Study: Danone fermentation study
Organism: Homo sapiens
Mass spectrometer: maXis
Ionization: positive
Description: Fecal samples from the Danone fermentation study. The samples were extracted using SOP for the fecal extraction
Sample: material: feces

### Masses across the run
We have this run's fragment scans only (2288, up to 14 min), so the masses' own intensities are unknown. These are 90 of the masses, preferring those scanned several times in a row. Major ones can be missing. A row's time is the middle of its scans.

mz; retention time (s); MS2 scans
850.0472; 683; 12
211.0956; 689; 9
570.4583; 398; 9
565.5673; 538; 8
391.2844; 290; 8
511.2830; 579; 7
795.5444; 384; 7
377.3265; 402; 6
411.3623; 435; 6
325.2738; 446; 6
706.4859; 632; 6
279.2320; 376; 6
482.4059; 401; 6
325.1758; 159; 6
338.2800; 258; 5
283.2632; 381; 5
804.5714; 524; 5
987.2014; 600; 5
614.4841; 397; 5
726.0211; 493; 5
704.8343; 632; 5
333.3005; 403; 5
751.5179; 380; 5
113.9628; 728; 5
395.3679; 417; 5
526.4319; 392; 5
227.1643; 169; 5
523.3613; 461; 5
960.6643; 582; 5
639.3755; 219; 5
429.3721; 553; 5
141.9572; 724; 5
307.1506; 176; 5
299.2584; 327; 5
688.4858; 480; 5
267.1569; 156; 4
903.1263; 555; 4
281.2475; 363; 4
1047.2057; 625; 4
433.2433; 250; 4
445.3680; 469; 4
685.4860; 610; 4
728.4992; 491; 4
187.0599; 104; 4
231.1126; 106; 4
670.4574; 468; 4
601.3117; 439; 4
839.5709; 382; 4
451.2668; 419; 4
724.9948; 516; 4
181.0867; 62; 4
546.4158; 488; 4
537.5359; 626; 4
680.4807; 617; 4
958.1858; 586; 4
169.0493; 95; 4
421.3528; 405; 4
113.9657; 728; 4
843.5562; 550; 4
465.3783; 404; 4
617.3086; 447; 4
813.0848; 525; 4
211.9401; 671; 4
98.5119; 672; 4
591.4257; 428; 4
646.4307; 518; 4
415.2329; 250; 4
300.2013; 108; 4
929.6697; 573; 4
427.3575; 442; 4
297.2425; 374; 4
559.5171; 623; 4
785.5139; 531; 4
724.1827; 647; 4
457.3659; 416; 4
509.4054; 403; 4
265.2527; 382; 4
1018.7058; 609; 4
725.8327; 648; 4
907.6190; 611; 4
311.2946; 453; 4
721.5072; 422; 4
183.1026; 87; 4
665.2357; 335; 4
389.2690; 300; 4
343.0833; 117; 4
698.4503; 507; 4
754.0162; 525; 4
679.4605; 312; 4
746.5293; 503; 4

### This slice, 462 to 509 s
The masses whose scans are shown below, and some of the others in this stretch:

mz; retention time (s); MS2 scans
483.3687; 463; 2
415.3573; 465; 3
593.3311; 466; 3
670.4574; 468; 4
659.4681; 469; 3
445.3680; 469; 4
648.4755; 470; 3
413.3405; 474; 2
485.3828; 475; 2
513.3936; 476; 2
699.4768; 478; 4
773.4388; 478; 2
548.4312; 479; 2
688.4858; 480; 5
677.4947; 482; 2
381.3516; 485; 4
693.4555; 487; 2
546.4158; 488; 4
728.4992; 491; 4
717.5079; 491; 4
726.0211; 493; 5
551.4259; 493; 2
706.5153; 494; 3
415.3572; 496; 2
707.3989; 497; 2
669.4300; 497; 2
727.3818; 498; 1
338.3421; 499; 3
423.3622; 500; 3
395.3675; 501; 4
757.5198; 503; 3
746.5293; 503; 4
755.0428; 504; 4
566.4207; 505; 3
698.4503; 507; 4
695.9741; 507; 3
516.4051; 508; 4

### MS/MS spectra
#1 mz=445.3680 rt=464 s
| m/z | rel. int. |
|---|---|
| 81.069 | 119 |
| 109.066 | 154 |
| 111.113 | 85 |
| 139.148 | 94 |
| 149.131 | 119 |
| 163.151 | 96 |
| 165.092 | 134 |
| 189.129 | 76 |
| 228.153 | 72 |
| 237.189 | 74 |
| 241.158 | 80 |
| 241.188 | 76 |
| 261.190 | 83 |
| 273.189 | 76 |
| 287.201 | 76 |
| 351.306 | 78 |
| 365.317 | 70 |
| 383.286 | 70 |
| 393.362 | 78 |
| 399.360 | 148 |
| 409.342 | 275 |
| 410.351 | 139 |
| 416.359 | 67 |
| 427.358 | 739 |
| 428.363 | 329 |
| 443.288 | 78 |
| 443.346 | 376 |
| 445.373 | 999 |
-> Small ions: 139.148 C10H19+, 81.069 C6H9+.

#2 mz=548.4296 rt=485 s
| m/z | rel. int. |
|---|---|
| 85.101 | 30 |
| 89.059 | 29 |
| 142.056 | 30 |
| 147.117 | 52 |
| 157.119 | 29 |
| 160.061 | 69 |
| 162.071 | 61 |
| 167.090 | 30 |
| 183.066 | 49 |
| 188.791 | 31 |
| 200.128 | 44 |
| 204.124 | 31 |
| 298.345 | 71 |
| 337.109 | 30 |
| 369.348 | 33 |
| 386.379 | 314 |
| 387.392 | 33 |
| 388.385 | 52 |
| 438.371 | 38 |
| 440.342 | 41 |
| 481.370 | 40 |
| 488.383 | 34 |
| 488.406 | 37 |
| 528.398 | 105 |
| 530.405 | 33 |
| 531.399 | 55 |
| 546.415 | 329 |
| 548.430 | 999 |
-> Ion formula probably C33H58NO5+. A better scan would help confirm this.

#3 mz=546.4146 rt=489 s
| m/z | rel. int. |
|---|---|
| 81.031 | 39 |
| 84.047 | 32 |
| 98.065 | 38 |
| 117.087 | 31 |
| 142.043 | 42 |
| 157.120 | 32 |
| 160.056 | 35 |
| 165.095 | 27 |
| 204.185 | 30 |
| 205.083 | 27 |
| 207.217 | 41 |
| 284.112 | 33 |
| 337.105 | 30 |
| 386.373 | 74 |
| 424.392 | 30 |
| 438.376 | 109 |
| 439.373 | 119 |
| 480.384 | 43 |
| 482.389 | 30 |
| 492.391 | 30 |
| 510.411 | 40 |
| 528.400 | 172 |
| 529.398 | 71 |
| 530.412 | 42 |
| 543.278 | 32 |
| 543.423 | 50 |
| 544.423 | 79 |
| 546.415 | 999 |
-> Ion formula probably C33H56NO5+. A better scan would help confirm this.

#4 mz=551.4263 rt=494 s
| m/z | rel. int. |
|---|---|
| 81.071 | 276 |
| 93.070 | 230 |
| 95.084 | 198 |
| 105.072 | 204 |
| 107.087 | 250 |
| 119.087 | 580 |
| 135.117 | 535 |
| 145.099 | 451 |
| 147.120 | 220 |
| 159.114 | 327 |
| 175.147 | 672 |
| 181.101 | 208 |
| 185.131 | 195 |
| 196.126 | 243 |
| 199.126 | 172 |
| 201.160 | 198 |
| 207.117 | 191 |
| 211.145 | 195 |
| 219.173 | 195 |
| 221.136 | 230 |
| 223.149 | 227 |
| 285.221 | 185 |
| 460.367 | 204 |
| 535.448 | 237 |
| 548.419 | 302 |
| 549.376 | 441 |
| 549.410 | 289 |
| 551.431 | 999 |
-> The ion is C40H55O+. A better scan would help confirm this.

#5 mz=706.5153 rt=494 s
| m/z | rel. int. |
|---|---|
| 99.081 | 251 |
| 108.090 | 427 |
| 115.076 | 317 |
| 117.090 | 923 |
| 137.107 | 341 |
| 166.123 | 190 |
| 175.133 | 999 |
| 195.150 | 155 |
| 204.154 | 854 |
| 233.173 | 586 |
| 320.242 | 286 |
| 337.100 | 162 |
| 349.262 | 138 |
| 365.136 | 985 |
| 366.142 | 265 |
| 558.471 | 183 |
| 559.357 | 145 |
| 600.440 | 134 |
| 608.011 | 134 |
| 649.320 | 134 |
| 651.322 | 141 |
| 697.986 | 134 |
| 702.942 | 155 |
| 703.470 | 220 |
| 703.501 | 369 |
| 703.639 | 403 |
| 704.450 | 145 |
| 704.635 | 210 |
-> Small ions: 166.123 C10H16NO+, 137.107 C8H13N2+, 117.090 C6H13O2+.

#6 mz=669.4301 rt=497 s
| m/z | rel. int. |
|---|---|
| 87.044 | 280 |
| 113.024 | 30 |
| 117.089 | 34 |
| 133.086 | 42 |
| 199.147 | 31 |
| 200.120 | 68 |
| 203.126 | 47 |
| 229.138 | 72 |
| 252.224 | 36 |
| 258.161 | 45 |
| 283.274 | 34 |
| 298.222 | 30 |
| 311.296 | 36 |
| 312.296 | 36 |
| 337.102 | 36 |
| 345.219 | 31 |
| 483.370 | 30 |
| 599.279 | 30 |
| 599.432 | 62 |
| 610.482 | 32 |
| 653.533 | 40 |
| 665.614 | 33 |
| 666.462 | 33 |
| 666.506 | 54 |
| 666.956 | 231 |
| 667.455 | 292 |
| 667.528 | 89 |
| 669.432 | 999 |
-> Small ions: 133.086 C6H13O3+, 87.044 C4H7O2+.

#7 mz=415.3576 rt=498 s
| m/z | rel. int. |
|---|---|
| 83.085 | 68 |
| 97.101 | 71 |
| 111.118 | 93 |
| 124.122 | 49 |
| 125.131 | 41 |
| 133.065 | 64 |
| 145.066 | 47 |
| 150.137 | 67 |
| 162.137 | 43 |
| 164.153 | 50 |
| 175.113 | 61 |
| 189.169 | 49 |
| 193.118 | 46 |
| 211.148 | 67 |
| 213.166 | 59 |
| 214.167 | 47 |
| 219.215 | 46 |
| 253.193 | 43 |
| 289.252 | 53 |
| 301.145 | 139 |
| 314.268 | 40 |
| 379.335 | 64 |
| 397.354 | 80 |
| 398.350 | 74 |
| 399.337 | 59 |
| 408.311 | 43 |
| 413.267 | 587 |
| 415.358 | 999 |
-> The ion is C28H47O2+. A better scan would help confirm this.

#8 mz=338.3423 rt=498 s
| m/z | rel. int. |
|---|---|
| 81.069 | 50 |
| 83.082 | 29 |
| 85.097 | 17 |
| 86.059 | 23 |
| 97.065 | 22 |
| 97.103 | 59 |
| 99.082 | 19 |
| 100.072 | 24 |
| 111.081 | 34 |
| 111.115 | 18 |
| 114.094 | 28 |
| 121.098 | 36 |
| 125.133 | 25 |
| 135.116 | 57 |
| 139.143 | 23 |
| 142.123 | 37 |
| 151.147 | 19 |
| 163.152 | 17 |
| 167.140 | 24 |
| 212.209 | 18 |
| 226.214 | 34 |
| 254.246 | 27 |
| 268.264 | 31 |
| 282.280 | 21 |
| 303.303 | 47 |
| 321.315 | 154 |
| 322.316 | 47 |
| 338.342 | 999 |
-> [M+H]+ of FA 22:1 amide, C22H43NO.

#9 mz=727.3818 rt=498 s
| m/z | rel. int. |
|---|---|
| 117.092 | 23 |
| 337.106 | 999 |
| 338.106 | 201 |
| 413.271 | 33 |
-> Formula only (level 4): C38H47FN10O4, [M+H]+.

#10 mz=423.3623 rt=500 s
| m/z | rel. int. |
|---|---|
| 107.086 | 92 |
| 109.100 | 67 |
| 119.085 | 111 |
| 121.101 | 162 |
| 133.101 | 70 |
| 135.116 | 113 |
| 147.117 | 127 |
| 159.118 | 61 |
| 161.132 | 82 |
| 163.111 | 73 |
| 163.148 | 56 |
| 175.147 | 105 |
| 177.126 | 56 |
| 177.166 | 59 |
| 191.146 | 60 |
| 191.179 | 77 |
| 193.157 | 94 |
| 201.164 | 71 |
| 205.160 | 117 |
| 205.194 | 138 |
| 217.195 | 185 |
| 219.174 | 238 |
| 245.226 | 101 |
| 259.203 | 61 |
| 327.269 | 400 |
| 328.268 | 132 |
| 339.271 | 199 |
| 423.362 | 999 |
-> C30H47O+; most likely C30H46O as [M+H]+. No structure assigned.
Annotated peaks:
  107.086 C8H11+
  109.100 C8H13+
  119.085 C9H11+
  121.101 C9H13+
  133.101 C10H13+
  135.116 C10H15+
  147.117 C11H15+
  161.132 C12H17+
  163.111 C11H15O+
  163.148 C12H19+
  175.147 C13H19+
  177.126 C12H17O+
  191.179 C14H23+
  193.157 C13H21O+
  205.194 C15H25+
  217.195 C16H25+
  219.174 C15H23O+
  245.226 C18H29+
  423.362 C30H47O+ (precursor)

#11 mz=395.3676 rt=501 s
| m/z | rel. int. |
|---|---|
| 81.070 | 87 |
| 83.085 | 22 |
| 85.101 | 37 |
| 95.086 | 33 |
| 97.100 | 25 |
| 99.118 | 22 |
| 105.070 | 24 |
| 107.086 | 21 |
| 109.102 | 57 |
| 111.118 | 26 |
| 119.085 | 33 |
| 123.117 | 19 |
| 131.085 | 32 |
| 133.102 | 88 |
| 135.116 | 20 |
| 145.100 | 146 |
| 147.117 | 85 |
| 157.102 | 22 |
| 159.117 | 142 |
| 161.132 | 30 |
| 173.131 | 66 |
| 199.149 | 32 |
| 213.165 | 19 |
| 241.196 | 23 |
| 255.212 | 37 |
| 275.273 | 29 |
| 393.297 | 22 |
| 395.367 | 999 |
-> Ion formula probably C29H47+. Likely class: Steroids and steroid derivatives.
Annotated peaks:
  81.070 C6H9+
  83.085 C6H11+
  85.101 C6H13+
  95.086 C7H11+
  105.070 C8H9+
  107.086 C8H11+
  109.102 C8H13+
  119.085 C9H11+
  123.117 C9H15+
  131.085 C10H11+
  135.116 C10H15+
  145.100 C11H13+
  147.117 C11H15+
  157.102 C12H13+
  159.117 C12H15+
  161.132 C12H17+
  275.273 C20H35+
  395.367 C29H47+ (precursor)
Ranked candidates:
  Ikshusterol, CCC(CCC(C)C1CCC2C3C(O)C=C4CC(O)CCC4(C)C3CCC12C)C(C)C as [M+H-2H2O]+ 0.19
  Stigmast-4-ene-3,6-diol, CCC(CCC(C)C1CCC2C3CC(O)C4=CC(O)CCC4(C)C3CCC12C)C(C)C as [M+H-2H2O]+ 0.04
  CCC(CCC(C)C1CCC2C3C=CC4=CC=CCC4(C)C3CCC12C)C(C)C as [M+H]+ 0.04
  none of these 0.73

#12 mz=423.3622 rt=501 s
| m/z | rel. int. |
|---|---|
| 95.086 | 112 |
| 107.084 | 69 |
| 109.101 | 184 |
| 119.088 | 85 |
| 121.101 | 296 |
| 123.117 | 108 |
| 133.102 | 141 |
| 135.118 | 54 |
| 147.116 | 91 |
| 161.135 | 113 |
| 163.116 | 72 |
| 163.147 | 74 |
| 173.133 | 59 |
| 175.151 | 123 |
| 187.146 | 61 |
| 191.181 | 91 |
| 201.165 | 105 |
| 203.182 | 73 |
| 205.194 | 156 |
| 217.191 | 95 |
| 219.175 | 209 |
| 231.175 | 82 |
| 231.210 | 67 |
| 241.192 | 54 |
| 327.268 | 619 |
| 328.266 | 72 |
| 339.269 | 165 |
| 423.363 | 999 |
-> C30H47O+; most likely C30H46O as [M+H]+. No structure assigned.
Annotated peaks:
  95.086 C7H11+
  107.084 C8H11+
  109.101 C8H13+
  121.101 C9H13+
  123.117 C9H15+
  147.116 C11H15+
  205.194 C15H25+
  219.175 C15H23O+
  231.210 C17H27+
  327.268 C23H35O+ (loss of C7H12)
  423.363 C30H47O+ (precursor)

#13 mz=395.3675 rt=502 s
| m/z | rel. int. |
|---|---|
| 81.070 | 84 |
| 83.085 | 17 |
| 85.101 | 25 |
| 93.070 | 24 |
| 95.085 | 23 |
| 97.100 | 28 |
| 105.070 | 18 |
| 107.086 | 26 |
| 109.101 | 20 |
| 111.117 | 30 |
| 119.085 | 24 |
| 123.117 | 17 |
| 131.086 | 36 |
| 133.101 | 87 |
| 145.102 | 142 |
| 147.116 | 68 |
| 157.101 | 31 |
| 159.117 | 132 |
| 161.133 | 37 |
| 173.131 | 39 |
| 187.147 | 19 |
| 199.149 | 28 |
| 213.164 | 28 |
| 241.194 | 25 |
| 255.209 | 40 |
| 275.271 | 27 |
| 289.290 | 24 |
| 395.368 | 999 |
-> Ion formula probably C29H47+. Likely class: Steroids and steroid derivatives.
Annotated peaks:
  81.070 C6H9+
  83.085 C6H11+
  85.101 C6H13+
  93.070 C7H9+
  95.085 C7H11+
  105.070 C8H9+
  107.086 C8H11+
  109.101 C8H13+
  111.117 C8H15+
  119.085 C9H11+
  123.117 C9H15+
  131.086 C10H11+
  133.101 C10H13+
  145.102 C11H13+
  147.116 C11H15+
  157.101 C12H13+
  159.117 C12H15+
  161.133 C12H17+
  173.131 C13H17+
  187.147 C14H19+
  213.164 C16H21+
  241.194 C18H25+
  395.368 C29H47+ (precursor)
Ranked candidates:
  Ikshusterol, CCC(CCC(C)C1CCC2C3C(O)C=C4CC(O)CCC4(C)C3CCC12C)C(C)C as [M+H-2H2O]+ 0.19
  Stigmast-4-ene-3,6-diol, CCC(CCC(C)C1CCC2C3CC(O)C4=CC(O)CCC4(C)C3CCC12C)C(C)C as [M+H-2H2O]+ 0.04
  CCC(CCC(C)C1CCC2C3C=CC4=CC=CCC4(C)C3CCC12C)C(C)C as [M+H]+ 0.04
  none of these 0.73

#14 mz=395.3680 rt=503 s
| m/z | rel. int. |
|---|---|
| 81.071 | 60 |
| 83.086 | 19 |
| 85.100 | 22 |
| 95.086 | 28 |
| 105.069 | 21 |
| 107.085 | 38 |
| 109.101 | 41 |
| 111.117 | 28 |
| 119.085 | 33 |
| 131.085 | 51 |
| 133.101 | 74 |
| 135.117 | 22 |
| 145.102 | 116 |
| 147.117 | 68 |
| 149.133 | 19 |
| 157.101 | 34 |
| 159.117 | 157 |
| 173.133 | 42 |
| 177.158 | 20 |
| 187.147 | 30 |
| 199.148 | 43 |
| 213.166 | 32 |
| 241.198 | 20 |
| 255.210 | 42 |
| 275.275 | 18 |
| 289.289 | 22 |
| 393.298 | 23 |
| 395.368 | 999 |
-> Ion formula probably C29H47+. Likely class: Steroids and steroid derivatives.
Annotated peaks:
  81.071 C6H9+
  105.069 C8H9+
  107.085 C8H11+
  109.101 C8H13+
  111.117 C8H15+
  119.085 C9H11+
  131.085 C10H11+
  133.101 C10H13+
  135.117 C10H15+
  145.102 C11H13+
  147.117 C11H15+
  149.133 C11H17+
  157.101 C12H13+
  159.117 C12H15+
  173.133 C13H17+
  187.147 C14H19+
  199.148 C15H19+
  255.210 C19H27+
  289.289 C21H37+
  395.368 C29H47+ (precursor)
Ranked candidates:
  Ikshusterol, CCC(CCC(C)C1CCC2C3C(O)C=C4CC(O)CCC4(C)C3CCC12C)C(C)C as [M+H-2H2O]+ 0.19
  Stigmast-4-ene-3,6-diol, CCC(CCC(C)C1CCC2C3CC(O)C4=CC(O)CCC4(C)C3CCC12C)C(C)C as [M+H-2H2O]+ 0.04
  CCC(CCC(C)C1CCC2C3C=CC4=CC=CCC4(C)C3CCC12C)C(C)C as [M+H]+ 0.04
  none of these 0.73

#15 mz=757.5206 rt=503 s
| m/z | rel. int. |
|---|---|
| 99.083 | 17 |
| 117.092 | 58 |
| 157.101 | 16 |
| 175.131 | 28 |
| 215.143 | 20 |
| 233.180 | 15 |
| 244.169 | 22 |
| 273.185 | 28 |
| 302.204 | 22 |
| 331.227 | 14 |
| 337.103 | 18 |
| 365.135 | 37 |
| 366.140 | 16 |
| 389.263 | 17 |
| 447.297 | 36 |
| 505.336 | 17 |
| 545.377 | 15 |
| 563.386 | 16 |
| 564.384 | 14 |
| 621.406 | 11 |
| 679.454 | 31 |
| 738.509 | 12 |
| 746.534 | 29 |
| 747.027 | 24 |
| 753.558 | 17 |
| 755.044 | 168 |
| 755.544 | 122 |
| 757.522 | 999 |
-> Ion formula probably C41H75NO9P+. What was isolated is the M+1 isotope of that ion.

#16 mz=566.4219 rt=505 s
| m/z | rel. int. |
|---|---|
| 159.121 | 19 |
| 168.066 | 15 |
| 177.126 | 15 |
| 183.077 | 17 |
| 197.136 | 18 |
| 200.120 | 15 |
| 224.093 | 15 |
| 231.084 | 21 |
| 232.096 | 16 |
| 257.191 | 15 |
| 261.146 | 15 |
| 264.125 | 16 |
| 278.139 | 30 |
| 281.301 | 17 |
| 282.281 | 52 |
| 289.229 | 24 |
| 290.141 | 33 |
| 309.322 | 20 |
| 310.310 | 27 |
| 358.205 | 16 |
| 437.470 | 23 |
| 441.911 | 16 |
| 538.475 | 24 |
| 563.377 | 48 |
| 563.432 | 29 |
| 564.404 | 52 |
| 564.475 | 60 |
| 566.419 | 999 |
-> Ion formula probably C36H56NO4+. A better scan would help confirm this.

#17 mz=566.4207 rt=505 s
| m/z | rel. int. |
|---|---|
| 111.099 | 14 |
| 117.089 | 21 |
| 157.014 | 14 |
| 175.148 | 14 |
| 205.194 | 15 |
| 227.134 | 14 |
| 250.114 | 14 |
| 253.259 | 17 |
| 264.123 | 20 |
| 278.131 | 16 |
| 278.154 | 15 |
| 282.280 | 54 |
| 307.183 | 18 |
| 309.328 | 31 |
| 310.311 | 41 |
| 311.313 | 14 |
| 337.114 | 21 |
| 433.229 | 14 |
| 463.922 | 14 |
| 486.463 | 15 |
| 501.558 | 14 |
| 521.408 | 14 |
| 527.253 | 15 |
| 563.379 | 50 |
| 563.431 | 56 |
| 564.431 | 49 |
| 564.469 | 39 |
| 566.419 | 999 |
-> Ion formula probably C36H56NO4+. A better scan would help confirm this.

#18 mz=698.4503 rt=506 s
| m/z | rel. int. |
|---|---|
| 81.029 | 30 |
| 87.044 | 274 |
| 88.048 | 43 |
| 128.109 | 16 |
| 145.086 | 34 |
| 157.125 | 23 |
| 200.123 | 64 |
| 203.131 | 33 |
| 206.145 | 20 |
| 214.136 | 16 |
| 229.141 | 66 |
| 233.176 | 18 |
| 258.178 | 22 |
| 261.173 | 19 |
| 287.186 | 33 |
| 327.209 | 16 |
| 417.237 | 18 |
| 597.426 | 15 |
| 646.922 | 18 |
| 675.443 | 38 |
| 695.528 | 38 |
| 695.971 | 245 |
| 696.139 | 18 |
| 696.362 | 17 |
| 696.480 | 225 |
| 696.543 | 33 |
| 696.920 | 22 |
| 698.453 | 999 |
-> Small ions: 145.086 C7H13O3+, 87.044 C4H7O2+.

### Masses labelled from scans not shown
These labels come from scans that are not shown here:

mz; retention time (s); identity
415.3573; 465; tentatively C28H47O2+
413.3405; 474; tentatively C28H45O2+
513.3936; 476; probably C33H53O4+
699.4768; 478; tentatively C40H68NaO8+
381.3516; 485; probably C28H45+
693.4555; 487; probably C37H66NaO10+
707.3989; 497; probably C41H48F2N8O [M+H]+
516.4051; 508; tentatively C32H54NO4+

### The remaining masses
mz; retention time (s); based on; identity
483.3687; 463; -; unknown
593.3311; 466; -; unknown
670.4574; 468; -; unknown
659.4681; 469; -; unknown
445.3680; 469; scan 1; unknown
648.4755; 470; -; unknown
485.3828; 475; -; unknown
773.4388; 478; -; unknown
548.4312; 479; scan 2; tentatively C33H58NO5+
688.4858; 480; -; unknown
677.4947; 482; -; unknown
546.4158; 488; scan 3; tentatively C33H56NO5+
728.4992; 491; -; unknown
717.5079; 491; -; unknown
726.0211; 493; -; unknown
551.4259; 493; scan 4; probably C40H55O+
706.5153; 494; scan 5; unknown
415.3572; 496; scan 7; probably C28H47O2+
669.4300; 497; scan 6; unknown
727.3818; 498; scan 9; probably C38H47FN10O4 [M+H]+
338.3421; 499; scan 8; likely FA 22:1 amide, C22H43NO [M+H]+, usually a lab contaminant
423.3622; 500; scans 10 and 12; probably C30H46O [M+H]+
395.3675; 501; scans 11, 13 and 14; tentatively C29H47+
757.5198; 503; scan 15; perhaps an isotope peak of C41H75NO9P+
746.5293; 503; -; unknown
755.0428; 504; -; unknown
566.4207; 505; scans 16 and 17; tentatively C36H56NO4+
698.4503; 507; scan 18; unknown
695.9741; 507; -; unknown